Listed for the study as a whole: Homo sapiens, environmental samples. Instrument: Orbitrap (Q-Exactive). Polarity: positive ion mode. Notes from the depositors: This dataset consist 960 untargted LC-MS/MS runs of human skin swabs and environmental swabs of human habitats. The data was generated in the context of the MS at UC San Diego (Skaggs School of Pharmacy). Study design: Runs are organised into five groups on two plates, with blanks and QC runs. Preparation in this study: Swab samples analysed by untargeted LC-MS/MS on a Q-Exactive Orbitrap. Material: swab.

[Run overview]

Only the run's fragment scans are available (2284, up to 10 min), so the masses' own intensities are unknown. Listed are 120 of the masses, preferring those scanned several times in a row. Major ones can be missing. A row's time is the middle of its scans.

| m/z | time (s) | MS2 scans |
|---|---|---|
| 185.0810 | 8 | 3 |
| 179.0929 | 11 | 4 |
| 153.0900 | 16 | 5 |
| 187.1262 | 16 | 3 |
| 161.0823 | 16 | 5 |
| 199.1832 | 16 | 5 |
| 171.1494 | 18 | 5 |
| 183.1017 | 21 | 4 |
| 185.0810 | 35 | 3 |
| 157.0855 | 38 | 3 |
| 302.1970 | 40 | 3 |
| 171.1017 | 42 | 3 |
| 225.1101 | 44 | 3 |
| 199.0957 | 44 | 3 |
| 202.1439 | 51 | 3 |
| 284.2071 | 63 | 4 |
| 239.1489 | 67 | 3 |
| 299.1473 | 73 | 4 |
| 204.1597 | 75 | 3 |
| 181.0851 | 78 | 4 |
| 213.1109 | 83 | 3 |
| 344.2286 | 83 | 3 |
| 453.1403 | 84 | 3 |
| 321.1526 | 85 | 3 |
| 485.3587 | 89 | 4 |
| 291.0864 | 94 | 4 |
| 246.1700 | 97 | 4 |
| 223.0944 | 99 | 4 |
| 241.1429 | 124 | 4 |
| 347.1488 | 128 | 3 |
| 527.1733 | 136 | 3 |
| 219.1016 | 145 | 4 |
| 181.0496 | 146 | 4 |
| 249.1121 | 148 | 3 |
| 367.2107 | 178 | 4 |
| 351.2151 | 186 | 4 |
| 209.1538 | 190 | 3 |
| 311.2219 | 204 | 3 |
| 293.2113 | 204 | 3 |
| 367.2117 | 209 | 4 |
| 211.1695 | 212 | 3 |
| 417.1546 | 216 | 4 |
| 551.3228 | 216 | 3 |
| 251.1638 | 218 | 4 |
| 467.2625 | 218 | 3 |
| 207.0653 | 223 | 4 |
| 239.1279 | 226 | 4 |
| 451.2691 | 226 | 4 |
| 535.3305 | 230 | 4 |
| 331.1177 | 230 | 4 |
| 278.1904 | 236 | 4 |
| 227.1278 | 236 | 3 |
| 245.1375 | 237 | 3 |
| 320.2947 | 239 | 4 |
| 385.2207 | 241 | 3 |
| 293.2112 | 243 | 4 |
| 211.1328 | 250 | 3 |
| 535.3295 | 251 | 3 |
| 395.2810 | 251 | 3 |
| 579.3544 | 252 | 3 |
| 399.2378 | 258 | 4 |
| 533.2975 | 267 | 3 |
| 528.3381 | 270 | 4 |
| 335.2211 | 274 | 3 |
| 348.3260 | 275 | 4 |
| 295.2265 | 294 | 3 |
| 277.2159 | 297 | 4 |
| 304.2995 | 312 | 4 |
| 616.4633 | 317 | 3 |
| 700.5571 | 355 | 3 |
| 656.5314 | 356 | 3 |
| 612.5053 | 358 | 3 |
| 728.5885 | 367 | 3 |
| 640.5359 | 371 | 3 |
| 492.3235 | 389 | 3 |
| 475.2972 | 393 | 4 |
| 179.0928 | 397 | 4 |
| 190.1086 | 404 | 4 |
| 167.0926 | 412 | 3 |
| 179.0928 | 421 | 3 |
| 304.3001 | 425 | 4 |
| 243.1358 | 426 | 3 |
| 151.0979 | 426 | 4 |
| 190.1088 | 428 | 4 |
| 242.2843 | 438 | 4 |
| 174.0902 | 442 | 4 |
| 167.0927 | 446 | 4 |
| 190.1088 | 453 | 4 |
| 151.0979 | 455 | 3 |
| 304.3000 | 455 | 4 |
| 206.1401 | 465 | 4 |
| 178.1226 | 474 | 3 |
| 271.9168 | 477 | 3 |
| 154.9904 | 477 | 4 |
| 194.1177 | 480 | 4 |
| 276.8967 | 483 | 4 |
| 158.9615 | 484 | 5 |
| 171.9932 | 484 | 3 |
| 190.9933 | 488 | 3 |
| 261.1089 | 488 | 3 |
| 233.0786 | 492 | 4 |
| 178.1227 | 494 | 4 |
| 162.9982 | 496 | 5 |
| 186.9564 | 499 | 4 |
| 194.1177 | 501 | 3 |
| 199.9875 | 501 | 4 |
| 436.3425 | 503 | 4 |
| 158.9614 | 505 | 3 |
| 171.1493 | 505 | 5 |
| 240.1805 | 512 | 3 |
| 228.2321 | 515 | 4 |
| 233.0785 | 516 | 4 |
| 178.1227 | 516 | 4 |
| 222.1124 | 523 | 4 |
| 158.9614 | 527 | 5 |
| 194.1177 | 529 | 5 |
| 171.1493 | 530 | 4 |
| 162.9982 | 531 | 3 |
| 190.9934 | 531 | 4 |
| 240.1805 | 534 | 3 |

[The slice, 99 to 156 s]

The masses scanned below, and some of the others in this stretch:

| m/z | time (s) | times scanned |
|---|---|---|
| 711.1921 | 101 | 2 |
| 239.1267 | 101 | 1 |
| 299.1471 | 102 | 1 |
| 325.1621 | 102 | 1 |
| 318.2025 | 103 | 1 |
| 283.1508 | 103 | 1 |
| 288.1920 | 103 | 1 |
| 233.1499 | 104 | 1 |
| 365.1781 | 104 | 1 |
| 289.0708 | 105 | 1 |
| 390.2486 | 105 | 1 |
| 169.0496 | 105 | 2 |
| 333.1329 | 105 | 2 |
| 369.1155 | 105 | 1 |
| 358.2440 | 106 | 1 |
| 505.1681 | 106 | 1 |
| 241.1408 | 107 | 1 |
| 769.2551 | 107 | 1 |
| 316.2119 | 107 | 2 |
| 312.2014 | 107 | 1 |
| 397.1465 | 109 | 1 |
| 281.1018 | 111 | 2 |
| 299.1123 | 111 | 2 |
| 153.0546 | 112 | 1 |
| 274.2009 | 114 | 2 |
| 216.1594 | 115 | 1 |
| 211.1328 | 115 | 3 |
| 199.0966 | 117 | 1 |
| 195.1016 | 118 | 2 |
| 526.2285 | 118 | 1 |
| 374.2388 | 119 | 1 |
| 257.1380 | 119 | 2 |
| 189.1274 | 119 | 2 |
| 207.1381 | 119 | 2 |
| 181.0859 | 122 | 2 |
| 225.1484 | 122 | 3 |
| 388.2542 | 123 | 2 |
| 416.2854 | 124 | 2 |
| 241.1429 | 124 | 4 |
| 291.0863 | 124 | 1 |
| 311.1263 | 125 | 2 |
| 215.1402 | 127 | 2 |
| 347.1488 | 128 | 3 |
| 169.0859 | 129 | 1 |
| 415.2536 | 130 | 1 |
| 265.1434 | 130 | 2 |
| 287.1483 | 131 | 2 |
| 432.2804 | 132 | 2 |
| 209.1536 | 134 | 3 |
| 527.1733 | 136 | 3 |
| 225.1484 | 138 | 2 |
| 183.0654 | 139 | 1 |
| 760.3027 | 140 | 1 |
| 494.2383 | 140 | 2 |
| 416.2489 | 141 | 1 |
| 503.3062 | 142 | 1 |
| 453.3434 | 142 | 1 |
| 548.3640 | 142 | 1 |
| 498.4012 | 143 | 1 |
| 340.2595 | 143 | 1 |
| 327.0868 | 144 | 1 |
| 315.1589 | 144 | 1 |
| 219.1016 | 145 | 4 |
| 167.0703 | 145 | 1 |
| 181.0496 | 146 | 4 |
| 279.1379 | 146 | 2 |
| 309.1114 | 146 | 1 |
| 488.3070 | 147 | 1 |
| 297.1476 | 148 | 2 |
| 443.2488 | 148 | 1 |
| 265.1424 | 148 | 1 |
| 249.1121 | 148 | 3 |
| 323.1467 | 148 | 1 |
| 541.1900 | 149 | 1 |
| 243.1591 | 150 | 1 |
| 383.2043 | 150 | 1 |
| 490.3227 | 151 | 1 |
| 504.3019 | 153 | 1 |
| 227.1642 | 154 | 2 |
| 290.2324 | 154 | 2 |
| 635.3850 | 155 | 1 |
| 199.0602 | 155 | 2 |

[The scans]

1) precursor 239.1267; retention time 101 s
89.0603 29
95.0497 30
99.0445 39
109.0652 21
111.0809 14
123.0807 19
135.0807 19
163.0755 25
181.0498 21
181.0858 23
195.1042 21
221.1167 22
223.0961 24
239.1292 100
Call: Neutral losses: H2O to 221.1167. Ranked ion formulas (unconfirmed): C13H19O4+ 0.85. If right, neutral C13H18O4, [M+H]+. If C13H19O4+: fragments: 223.0961 C12H15O4+, 221.1167 C13H17O3+, 181.0858 C10H13O3+, 181.0498 C9H9O4+, 163.0755 C10H11O2+, 135.0807 C9H11O+, 111.0809 C7H11O+, 109.0652 C7H9O+, 99.0445 C5H7O2+, 95.0497 C6H7O+, 89.0603 C4H9O2+. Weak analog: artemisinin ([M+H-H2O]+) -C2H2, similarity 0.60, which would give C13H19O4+.

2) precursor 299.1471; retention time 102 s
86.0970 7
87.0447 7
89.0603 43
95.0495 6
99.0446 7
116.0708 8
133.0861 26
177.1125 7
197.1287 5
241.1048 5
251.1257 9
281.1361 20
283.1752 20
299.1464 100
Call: Neutral losses: H2O to 281.1361. Fragments with one fitting formula: 116.0708 C5H10NO2+, 99.0446 C5H7O2+, 95.0495 C6H7O+, 89.0603 C4H9O2+, 87.0447 C4H7O2+, 86.0970 C5H12N+.

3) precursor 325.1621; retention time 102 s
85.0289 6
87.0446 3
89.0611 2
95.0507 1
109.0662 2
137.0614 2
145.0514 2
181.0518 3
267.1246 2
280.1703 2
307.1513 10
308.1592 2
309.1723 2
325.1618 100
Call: Tentative composition C15H26NaO6+.
Assigned peaks:
- 85.0289 C4H5O2+
- 87.0446 C4H7O2+
- 307.1513 C15H24NaO5+ loss of H2O
- 325.1618 C15H26NaO6+ (precursor)

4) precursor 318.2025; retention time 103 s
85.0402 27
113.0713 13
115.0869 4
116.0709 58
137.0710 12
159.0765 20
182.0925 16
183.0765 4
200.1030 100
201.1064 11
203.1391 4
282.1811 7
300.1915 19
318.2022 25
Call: Tentative composition C14H28N3O5+.
Assigned peaks:
- 85.0402 C3H5N2O+
- 113.0713 C5H9N2O+
- 115.0869 C5H11N2O+
- 116.0709 C5H10NO2+
- 137.0710 C7H9N2O+
- 159.0765 C6H11N2O3+
- 200.1030 C8H14N3O3+
- 282.1811 C14H24N3O3+ loss of 2 H2O
- 300.1915 C14H26N3O4+ loss of H2O
- 318.2022 C14H28N3O5+ (precursor)

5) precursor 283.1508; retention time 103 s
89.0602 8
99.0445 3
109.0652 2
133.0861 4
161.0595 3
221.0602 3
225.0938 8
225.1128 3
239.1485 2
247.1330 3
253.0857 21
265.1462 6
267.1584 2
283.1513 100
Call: Tentative composition C13H24NaO5+.

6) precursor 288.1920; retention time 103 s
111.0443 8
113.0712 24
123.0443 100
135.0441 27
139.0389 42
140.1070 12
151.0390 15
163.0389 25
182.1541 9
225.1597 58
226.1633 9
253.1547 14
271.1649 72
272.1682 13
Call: C13H26N3O4+; most likely C13H25N3O4 as [M+H]+. No structure assigned.
Chance of each structure for C13H25N3O4 [M+H]+:
- Citrulline-C7:0, CCCCCCC(=O)NC(CCCNC(N)=O)C(=O)O (in silico) 0.10
- none of these 0.90
Assigned peaks:
- 111.0443 C6H7O2+
- 113.0712 C5H9N2O+
- 123.0443 C7H7O2+
- 135.0441 C8H7O2+
- 139.0389 C7H7O3+
- 140.1070 C8H14NO+
- 151.0390 C8H7O3+
- 182.1541 C11H20NO+
- 225.1597 C12H21N2O2+ loss of CH5NO2
- 253.1547 C13H21N2O3+ loss of H2O + NH3
- 271.1649 C13H23N2O4+ loss of NH3

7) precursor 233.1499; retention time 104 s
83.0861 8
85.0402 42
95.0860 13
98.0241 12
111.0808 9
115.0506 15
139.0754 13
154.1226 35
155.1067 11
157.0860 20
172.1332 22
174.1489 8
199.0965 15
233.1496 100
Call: C10H21N2O4+; most likely C10H20N2O4 as [M+H]+. No structure assigned.
Assigned peaks:
- 83.0861 C6H11+
- 85.0402 C3H5N2O+
- 95.0860 C7H11+
- 98.0241 C4H4NO2+
- 111.0808 C7H11O+
- 115.0506 C4H7N2O2+
- 139.0754 C8H11O2+
- 154.1226 C9H16NO+ loss of CH5NO3
- 155.1067 C9H15O2+ loss of CH6N2O2
- 157.0860 C8H13O3+ loss of C2H8N2O
- 172.1332 C9H18NO2+ loss of CH3NO2
- 174.1489 C9H20NO2+ loss of CHNO2
- 233.1496 C10H21N2O4+ (precursor)

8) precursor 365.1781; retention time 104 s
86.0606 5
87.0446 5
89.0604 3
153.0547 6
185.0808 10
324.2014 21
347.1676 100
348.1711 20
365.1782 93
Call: Neutral losses: H2O to 347.1676. Fragments with one fitting formula: 86.0606 C4H8NO+. Ranked ion formulas (unconfirmed): C20H29O4S+ 0.32.

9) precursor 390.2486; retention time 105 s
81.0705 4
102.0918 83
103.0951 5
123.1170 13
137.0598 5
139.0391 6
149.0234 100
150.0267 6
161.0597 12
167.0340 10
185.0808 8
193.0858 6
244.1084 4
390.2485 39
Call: C19H36NO7+; most likely C19H35NO7 as [M+H]+. No structure assigned.
Chance of each structure for C19H35NO7 [M+H]+:
- CC1(C)CC(OC(=O)CCC(=O)OCCOCCO)CC(C)(C)N1CCO (in silico) 0.13
- none of these 0.87
Assigned peaks:
- 81.0705 C6H9+
- 102.0918 C5H12NO+
- 123.1170 C9H15+
- 137.0598 C8H9O2+
- 139.0391 C7H7O3+
- 149.0234 C8H5O3+
- 161.0597 C10H9O2+
- 167.0340 C8H7O4+
- 185.0808 C9H13O4+
- 193.0858 C11H13O3+
- 390.2485 C19H36NO7+ (precursor)

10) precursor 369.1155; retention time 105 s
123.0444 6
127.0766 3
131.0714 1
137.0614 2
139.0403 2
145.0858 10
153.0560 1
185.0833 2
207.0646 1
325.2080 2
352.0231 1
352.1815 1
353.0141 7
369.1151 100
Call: Fragments with one fitting formula: 131.0714 C6H11O3+, 123.0444 C7H7O2+.

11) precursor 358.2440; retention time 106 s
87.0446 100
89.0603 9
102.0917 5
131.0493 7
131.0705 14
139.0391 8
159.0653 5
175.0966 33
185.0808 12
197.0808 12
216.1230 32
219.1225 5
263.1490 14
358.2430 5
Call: Fragments with one fitting formula: 89.0603 C4H9O2+, 87.0446 C4H7O2+.

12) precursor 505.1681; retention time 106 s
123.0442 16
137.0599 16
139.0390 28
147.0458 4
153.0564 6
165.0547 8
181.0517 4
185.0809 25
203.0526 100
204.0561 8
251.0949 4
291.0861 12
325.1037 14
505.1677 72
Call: Tentatively Hovetrichoside A, COc1cc(C(CO)C(OC2OC(CO)C(O)C(O)C2O)c2ccc(O)c(OC)c2)ccc1O or a related isomer (C23H30O11, [M+Na]+).
Assigned peaks:
- 123.0442 C7H7O2+
- 137.0599 C8H9O2+
- 139.0390 C7H7O3+
- 165.0547 C9H9O3+
- 185.0809 C9H13O4+
- 203.0526 C6H12NaO6+
- 291.0861 C15H15O6+
- 325.1037 C17H18NaO5+
- 505.1677 C23H30NaO11+ (precursor)

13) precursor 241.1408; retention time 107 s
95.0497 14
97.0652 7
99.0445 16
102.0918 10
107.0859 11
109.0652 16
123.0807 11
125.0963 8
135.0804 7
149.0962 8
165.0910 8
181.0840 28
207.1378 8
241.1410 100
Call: Tentative composition C11H22NaO4+.
Assigned peaks:
- 95.0497 C6H7O+
- 97.0652 C6H9O+
- 99.0445 C5H7O2+
- 107.0859 C8H11+
- 109.0652 C7H9O+
- 125.0963 C8H13O+
- 135.0804 C9H11O+
- 149.0962 C10H13O+
- 181.0840 C8H14NaO3+ loss of C3H8O
- 241.1410 C11H22NaO4+ (precursor)

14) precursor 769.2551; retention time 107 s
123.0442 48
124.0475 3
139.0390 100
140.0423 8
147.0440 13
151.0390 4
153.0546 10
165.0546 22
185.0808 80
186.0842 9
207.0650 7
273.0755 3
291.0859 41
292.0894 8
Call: Tentative composition C35H45O19+.
Assigned peaks:
- 123.0442 C7H7O2+
- 139.0390 C7H7O3+
- 147.0440 C9H7O2+
- 153.0546 C8H9O3+
- 165.0546 C9H9O3+
- 185.0808 C9H13O4+
- 207.0650 C11H11O4+
- 291.0859 C15H15O6+

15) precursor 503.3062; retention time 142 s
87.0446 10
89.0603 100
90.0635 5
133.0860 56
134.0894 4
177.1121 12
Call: Level 2: undecaethylene glycol | C22H46O12 | [M+H]+ | OCCOCCOCCOCCOCCOCCOCCOCCOCCOCCOCCO.
Assigned peaks:
- 87.0446 C4H7O2+
- 89.0603 C4H9O2+ (*CCOCCO)
- 133.0860 C6H13O3+ (*CCOCCOCCO)
- 177.1121 C8H17O4+ (*CCOCCOCCOCCO)

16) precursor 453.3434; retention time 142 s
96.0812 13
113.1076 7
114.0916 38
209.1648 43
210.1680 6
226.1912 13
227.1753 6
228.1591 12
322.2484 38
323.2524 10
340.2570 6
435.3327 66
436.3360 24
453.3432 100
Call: Ion formula C24H45N4O4+; adduct and structure open. Likely class: Lactams.
Assigned peaks:
- 96.0812 C6H10N+
- 113.1076 C6H13N2+
- 114.0916 C6H12NO+
- 209.1648 C12H21N2O+
- 226.1912 C12H24N3O+
- 227.1753 C12H23N2O2+
- 228.1591 C12H22NO3+
- 322.2484 C18H32N3O2+
- 435.3327 C24H43N4O3+ loss of H2O
- 453.3432 C24H45N4O4+ (precursor)

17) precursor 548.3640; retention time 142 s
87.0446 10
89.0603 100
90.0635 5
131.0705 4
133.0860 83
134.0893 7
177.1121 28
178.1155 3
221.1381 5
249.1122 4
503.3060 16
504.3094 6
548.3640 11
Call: C24H54NO12+; most likely C24H50O12 as [M+NH4]+. No structure assigned. Likely class: Organooxygen compounds.
Assigned peaks:
- 87.0446 C4H7O2+
- 89.0603 C4H9O2+
- 131.0705 C6H11O3+
- 133.0860 C6H13O3+
- 177.1121 C8H17O4+
- 221.1381 C10H21O5+
- 503.3060 C22H47O12+ loss of C2H7N
- 548.3640 C24H54NO12+ (precursor)

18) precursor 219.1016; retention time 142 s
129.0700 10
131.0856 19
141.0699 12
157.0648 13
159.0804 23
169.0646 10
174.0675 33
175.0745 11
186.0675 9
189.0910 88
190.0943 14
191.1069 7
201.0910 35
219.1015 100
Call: Ion formula C13H15O3+; adduct and structure open. May be an in-source fragment.
Assigned peaks:
- 129.0700 C10H9+ loss of C3H6O3
- 131.0856 C10H11+ loss of C3H4O3
- 141.0699 C11H9+ loss of C2H6O3
- 157.0648 C11H9O+ loss of C2H6O2
- 159.0804 C11H11O+ loss of C2H4O2
- 169.0646 C12H9O+
- 174.0675 C11H10O2+•
- 175.0745 C11H11O2+ loss of C2H4O
- 186.0675 C12H10O2+•
- 189.0910 C12H13O2+ loss of CH2O
- 191.1069 C12H15O2+ loss of CO
- 201.0910 C13H13O2+ loss of H2O
- 219.1015 C13H15O3+ (precursor)

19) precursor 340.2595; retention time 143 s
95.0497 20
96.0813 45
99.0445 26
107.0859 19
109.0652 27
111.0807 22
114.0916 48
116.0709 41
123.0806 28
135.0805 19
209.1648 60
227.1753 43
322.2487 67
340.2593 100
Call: Tentative composition C18H34N3O3+.
Chance of each structure for C18H33N3O3 [M+H]+:
- O=C1CCCCCNC(=O)CCCCCNC(=O)CCCCCN1 0.44
- 1,3,5-tris(oxolan-2-ylmethyl)-1,3,5-triazinane, C1COC(CN2CN(CC3CCCO3)CN(CC3CCCO3)C2)C1 0.03
- none of these 0.53
Assigned peaks:
- 95.0497 C6H7O+
- 96.0813 C6H10N+
- 99.0445 C5H7O2+
- 107.0859 C8H11+
- 109.0652 C7H9O+
- 111.0807 C7H11O+
- 114.0916 C6H12NO+
- 116.0709 C5H10NO2+
- 135.0805 C9H11O+
- 209.1648 C12H21N2O+
- 227.1753 C12H23N2O2+
- 322.2487 C18H32N3O2+ loss of H2O
- 340.2593 C18H34N3O3+ (precursor)

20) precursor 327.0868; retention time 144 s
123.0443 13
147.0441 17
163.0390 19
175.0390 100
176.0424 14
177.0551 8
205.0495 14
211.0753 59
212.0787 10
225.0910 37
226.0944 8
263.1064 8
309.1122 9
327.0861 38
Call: Ion formula C18H15O6+; adduct and structure open.
Assigned peaks:
- 123.0443 C7H7O2+
- 147.0441 C9H7O2+
- 163.0390 C9H7O3+
- 175.0390 C10H7O3+
- 177.0551 C10H9O3+
- 205.0495 C11H9O4+
- 211.0753 C14H11O2+
- 225.0910 C15H13O2+
- 327.0861 C18H15O6+ (precursor)

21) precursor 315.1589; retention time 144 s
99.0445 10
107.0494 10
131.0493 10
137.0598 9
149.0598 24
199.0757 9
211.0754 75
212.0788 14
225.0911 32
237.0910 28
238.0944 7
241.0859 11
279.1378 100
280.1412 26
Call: Ion formula C19H23O4+; adduct and structure open.
Assigned peaks:
- 99.0445 C5H7O2+
- 107.0494 C7H7O+
- 131.0493 C9H7O+
- 137.0598 C8H9O2+
- 149.0598 C9H9O2+
- 199.0757 C13H11O2+
- 211.0754 C14H11O2+
- 225.0911 C15H13O2+ loss of C4H10O2
- 237.0910 C16H13O2+
- 241.0859 C15H13O3+ loss of C4H10O
- 279.1378 C19H19O2+ loss of 2 H2O

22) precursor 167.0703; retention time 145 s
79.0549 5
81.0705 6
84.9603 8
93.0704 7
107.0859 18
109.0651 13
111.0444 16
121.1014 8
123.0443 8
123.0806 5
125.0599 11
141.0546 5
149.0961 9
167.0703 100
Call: Ion formula C9H11O3+; adduct and structure open.
Assigned peaks:
- 79.0549 C6H7+ loss of C3H4O3
- 81.0705 C6H9+ loss of C3H2O3
- 93.0704 C7H9+ loss of C2H2O3
- 109.0651 C7H9O+ loss of C2H2O2
- 111.0444 C6H7O2+ loss of C3H4O
- 123.0443 C7H7O2+ loss of C2H4O
- 125.0599 C7H9O2+ loss of C2H2O
- 141.0546 C7H9O3+ loss of C2H2
- 167.0703 C9H11O3+ (precursor)

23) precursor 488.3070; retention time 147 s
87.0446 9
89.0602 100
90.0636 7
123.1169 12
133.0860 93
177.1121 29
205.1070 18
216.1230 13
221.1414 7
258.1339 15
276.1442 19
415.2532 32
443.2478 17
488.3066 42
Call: Tentatively CCOC(=O)CCOCCOCCOCCOCCOCCOCCOCCOCCO (C21H42O11, [M+NH4]+). A better scan would help confirm this.
Chance of each structure for C21H42O11 [M+NH4]+:
- CCOC(=O)CCOCCOCCOCCOCCOCCOCCOCCOCCO 0.55
- none of these 0.45
Assigned peaks:
- 87.0446 C4H7O2+
- 89.0602 C4H9O2+
- 123.1169 C9H15+
- 133.0860 C6H13O3+
- 177.1121 C8H17O4+
- 205.1070 C9H17O5+
- 216.1230 C10H18NO4+
- 258.1339 C12H20NO5+
- 415.2532 C18H39O10+ loss of C3H7NO
- 443.2478 C19H39O11+ loss of C2H7N
- 488.3066 C21H46NO11+ (precursor)

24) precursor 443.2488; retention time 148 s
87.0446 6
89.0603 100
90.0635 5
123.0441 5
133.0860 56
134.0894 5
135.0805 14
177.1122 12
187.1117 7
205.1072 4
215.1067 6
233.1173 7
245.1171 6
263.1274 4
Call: C19H39O11+; most likely C19H38O11 as [M+H]+. No structure assigned.
Chance of each structure for C19H38O11 [M+H]+:
- O=C(O)CCOCCOCCOCCOCCOCCOCCOCCOCCO 0.18
- COC(=O)COCCOCCOCCOCCOCCOCCOCCOCCO 0.06
- none of these 0.76
Assigned peaks:
- 87.0446 C4H7O2+
- 89.0603 C4H9O2+
- 123.0441 C7H7O2+
- 133.0860 C6H13O3+
- 135.0805 C9H11O+
- 177.1122 C8H17O4+
- 187.1117 C13H15O+
- 215.1067 C14H15O2+
- 233.1173 C14H17O3+

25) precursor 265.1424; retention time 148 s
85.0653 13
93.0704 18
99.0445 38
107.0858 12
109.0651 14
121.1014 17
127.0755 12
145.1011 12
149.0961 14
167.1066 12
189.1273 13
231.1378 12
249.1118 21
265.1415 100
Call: Ranked ion formulas (unconfirmed): C15H21O4+ 0.86. If C15H21O4+: assigned ions: 249.1118 C14H17O4+, 189.1273 C13H17O+, 167.1066 C10H15O2+, 149.0961 C10H13O+, 145.1011 C11H13+, 127.0755 C7H11O2+, 121.1014 C9H13+, 109.0651 C7H9O+, 107.0858 C8H11+, 99.0445 C5H7O2+, 93.0704 C7H9+, 85.0653 C5H9O+. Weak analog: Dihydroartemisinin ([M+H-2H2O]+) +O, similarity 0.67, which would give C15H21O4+.

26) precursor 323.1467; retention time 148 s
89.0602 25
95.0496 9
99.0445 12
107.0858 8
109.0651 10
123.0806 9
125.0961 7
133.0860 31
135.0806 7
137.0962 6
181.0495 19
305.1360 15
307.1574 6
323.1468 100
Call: C15H24NaO6+; most likely C15H24O6 as [M+Na]+. No structure assigned.
Assigned peaks:
- 89.0602 C4H9O2+
- 95.0496 C6H7O+
- 99.0445 C5H7O2+
- 107.0858 C8H11+
- 109.0651 C7H9O+
- 125.0961 C8H13O+
- 133.0860 C6H13O3+
- 135.0806 C9H11O+
- 137.0962 C9H13O+
- 181.0495 C9H9O4+
- 305.1360 C15H22NaO5+ loss of H2O
- 323.1468 C15H24NaO6+ (precursor)

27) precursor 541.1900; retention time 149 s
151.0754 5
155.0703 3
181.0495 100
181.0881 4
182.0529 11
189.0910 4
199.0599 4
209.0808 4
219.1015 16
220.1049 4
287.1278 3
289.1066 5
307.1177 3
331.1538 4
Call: C23H34NaO13+; most likely C23H34O13 as [M+Na]+. No structure assigned. A better scan would help confirm this.
Assigned peaks:
- 151.0754 C9H11O2+
- 181.0495 C9H9O4+
- 199.0599 C9H11O5+
- 209.0808 C11H13O4+
- 219.1015 C13H15O3+

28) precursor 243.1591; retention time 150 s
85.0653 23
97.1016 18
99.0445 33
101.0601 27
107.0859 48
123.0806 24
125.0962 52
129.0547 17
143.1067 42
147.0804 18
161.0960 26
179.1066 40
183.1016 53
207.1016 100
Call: Neutral losses: C6H10O4 to 97.1016. Fragments with one fitting formula: 107.0859 C8H11+, 101.0601 C5H9O2+, 99.0445 C5H7O2+, 97.1016 C7H13+, 85.0653 C5H9O+.

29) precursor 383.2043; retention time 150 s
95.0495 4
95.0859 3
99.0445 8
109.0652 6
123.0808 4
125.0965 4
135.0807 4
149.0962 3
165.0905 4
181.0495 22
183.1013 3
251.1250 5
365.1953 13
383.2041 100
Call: Tentative composition C18H32NaO7+.
Assigned peaks:
- 95.0495 C6H7O+
- 95.0859 C7H11+
- 99.0445 C5H7O2+
- 109.0652 C7H9O+
- 125.0965 C8H13O+
- 135.0807 C9H11O+
- 149.0962 C10H13O+
- 165.0905 C10H13O2+
- 181.0495 C9H9O4+
- 183.1013 C10H15O3+
- 251.1250 C12H20NaO4+
- 365.1953 C18H30NaO6+ loss of H2O
- 383.2041 C18H32NaO7+ (precursor)

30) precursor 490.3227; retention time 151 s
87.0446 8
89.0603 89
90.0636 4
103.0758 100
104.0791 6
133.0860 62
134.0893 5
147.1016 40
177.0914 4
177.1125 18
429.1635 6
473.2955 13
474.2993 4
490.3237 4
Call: Likely COCCOCCOCCOCCOCCOCCOCCOCCOCCOCCO (C21H44O11, [M+NH4]+).
Chance of each structure for C21H44O11 [M+NH4]+:
- COCCOCCOCCOCCOCCOCCOCCOCCOCCOCCO 0.75
- none of these 0.25
Assigned peaks:
- 87.0446 C4H7O2+
- 89.0603 C4H9O2+
- 103.0758 C5H11O2+ (*CCOCCOC)
- 133.0860 C6H13O3+
- 147.1016 C7H15O3+ (*CCOCCOCCOC)
- 177.0914 C11H13O2+
- 177.1125 C8H17O4+
- 473.2955 C21H45O11+ loss of NH3
- 490.3237 C21H48NO11+ (precursor)

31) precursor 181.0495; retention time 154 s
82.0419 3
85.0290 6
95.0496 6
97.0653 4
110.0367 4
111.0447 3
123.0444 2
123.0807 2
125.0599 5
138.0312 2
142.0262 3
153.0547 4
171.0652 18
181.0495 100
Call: Tentatively Syringic acid, COc1cc(C(=O)O)cc(OC)c1O (C9H10O5, [M+H-H2O]+).
Chance of each structure for C9H10O5 [M+H-H2O]+:
- Syringic acid, COc1cc(C(=O)O)cc(OC)c1O 0.57
- 3-Hydroxy-4,5-dimethoxybenzoic acid, COc1cc(C(=O)O)cc(O)c1OC 0.04
- none of these 0.39
Assigned peaks:
- 85.0290 C4H5O2+ loss of C5H4O2
- 95.0496 C6H7O+ loss of C3H2O3
- 97.0653 C6H9O+ loss of C3O3
- 110.0367 C6H6O2+•
- 111.0447 C6H7O2+ loss of C3H2O2
- 123.0444 C7H7O2+ loss of C2H2O2
- 125.0599 C7H9O2+ loss of C2O2
- 138.0312 C7H6O3+•
- 142.0262 C6H6O4+•
- 153.0547 C8H9O3+ loss of CO
- 181.0495 C9H9O4+ (precursor)

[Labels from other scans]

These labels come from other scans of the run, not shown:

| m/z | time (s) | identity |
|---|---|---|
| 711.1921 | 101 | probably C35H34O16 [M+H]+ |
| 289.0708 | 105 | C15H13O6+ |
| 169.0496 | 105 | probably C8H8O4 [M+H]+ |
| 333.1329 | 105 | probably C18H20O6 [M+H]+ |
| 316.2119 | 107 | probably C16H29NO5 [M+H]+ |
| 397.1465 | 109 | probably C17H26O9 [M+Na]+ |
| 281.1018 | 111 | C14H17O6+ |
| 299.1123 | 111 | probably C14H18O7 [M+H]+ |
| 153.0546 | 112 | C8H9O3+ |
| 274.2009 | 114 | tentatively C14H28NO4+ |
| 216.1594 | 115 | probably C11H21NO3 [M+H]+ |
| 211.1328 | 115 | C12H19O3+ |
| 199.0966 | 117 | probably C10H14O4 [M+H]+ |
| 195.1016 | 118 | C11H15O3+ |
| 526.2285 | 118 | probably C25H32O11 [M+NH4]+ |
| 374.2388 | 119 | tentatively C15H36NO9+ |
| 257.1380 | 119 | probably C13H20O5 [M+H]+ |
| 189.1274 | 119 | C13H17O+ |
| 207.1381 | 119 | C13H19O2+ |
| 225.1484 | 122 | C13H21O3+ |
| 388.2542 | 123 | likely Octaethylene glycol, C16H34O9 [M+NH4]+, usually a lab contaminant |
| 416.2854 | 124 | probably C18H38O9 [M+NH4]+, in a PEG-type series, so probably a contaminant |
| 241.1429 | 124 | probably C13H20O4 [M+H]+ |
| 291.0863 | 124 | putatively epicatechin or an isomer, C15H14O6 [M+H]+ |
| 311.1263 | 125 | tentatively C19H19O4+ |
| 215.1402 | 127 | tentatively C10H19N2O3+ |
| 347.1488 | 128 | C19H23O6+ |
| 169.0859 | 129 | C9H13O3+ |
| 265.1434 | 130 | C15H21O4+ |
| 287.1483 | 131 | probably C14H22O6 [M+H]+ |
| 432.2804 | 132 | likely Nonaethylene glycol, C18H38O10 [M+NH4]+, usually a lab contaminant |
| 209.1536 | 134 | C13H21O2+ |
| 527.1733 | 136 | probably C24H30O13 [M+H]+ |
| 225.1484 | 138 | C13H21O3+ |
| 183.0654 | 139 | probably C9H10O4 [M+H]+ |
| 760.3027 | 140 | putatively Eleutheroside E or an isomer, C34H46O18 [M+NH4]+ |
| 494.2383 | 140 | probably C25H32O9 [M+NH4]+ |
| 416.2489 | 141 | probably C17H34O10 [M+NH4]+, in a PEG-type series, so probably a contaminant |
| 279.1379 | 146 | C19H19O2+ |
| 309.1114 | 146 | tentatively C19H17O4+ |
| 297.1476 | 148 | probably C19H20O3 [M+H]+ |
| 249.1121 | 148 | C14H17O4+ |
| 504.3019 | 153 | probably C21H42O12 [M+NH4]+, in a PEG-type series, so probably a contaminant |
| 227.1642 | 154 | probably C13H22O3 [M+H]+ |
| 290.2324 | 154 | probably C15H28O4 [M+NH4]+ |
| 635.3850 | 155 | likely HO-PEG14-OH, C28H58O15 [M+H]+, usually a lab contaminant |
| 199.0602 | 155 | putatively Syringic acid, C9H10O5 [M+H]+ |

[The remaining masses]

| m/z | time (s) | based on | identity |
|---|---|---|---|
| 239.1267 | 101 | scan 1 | unknown |
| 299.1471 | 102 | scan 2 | unknown |
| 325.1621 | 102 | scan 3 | tentatively C15H26NaO6+ |
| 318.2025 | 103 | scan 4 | tentatively C14H28N3O5+ |
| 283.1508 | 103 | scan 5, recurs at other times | tentatively C13H24NaO5+ (perhaps background, or a peak's tail) |
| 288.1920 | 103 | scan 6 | probably C13H25N3O4 [M+H]+ |
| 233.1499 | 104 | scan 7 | probably C10H20N2O4 [M+H]+ |
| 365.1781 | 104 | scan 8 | unknown |
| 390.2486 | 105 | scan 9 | probably C19H35NO7 [M+H]+ |
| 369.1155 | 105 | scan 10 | unknown |
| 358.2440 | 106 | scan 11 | unknown |
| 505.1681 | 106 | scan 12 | tentatively Hovetrichoside A or an isomer, C23H30O11 [M+Na]+ |
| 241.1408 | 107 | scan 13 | tentatively C11H22NaO4+ |
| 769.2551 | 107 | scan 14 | tentatively C35H45O19+ |
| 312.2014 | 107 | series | probably a PEG-type polymer or detergent, in a series with steps of C2H4O |
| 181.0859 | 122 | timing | probably [M+H-H2O]+ of the molecule that gives 199.0966 (C10H14O4) |
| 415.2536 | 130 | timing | probably [M+H]+ of the molecule that gives 432.2804 (likely Nonaethylene glycol), usually a lab contaminant |
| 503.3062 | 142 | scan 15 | putatively undecaethylene glycol, C22H46O12 [M+H]+, usually a lab contaminant |
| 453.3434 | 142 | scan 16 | C24H45N4O4+ |
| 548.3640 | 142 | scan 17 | probably C24H50O12 [M+NH4]+, in a PEG-type series, so probably a contaminant |
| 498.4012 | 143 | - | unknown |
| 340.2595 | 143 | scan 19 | tentatively C18H34N3O3+ |
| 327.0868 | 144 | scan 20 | C18H15O6+ |
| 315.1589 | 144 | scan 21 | C19H23O4+ |
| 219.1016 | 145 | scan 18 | C13H15O3+ |
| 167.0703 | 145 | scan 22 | C9H11O3+ |
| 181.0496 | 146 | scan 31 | tentatively Syringic acid, C9H10O5 [M+H-H2O]+ |
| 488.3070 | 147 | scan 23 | tentatively CCOC(=O)CCOCCOCCOCCOCCOCCOCCOCCOCCO, C21H42O11 [M+NH4]+, usually a lab contaminant |
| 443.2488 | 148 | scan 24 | probably C19H38O11 [M+H]+, in a PEG-type series, so probably a contaminant |
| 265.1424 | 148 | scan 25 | unknown |
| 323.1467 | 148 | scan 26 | probably C15H24O6 [M+Na]+ |
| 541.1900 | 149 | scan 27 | probably C23H34O13 [M+Na]+ |
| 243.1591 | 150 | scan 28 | unknown |
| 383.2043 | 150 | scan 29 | tentatively C18H32NaO7+ |
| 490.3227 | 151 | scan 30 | likely COCCOCCOCCOCCOCCOCCOCCOCCOCCOCCO, C21H44O11 [M+NH4]+, usually a lab contaminant |

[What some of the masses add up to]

- At 117 s, 2 masses probably come from one molecule, C10H14O4: 199.0966 [M+H]+ and 181.0859 [M+H-H2O]+.
- At 132 s, 2 masses probably come from one molecule, likely Nonaethylene glycol (C18H38O10), usually a lab contaminant: 432.2804 [M+NH4]+ and 415.2536 [M+H]+.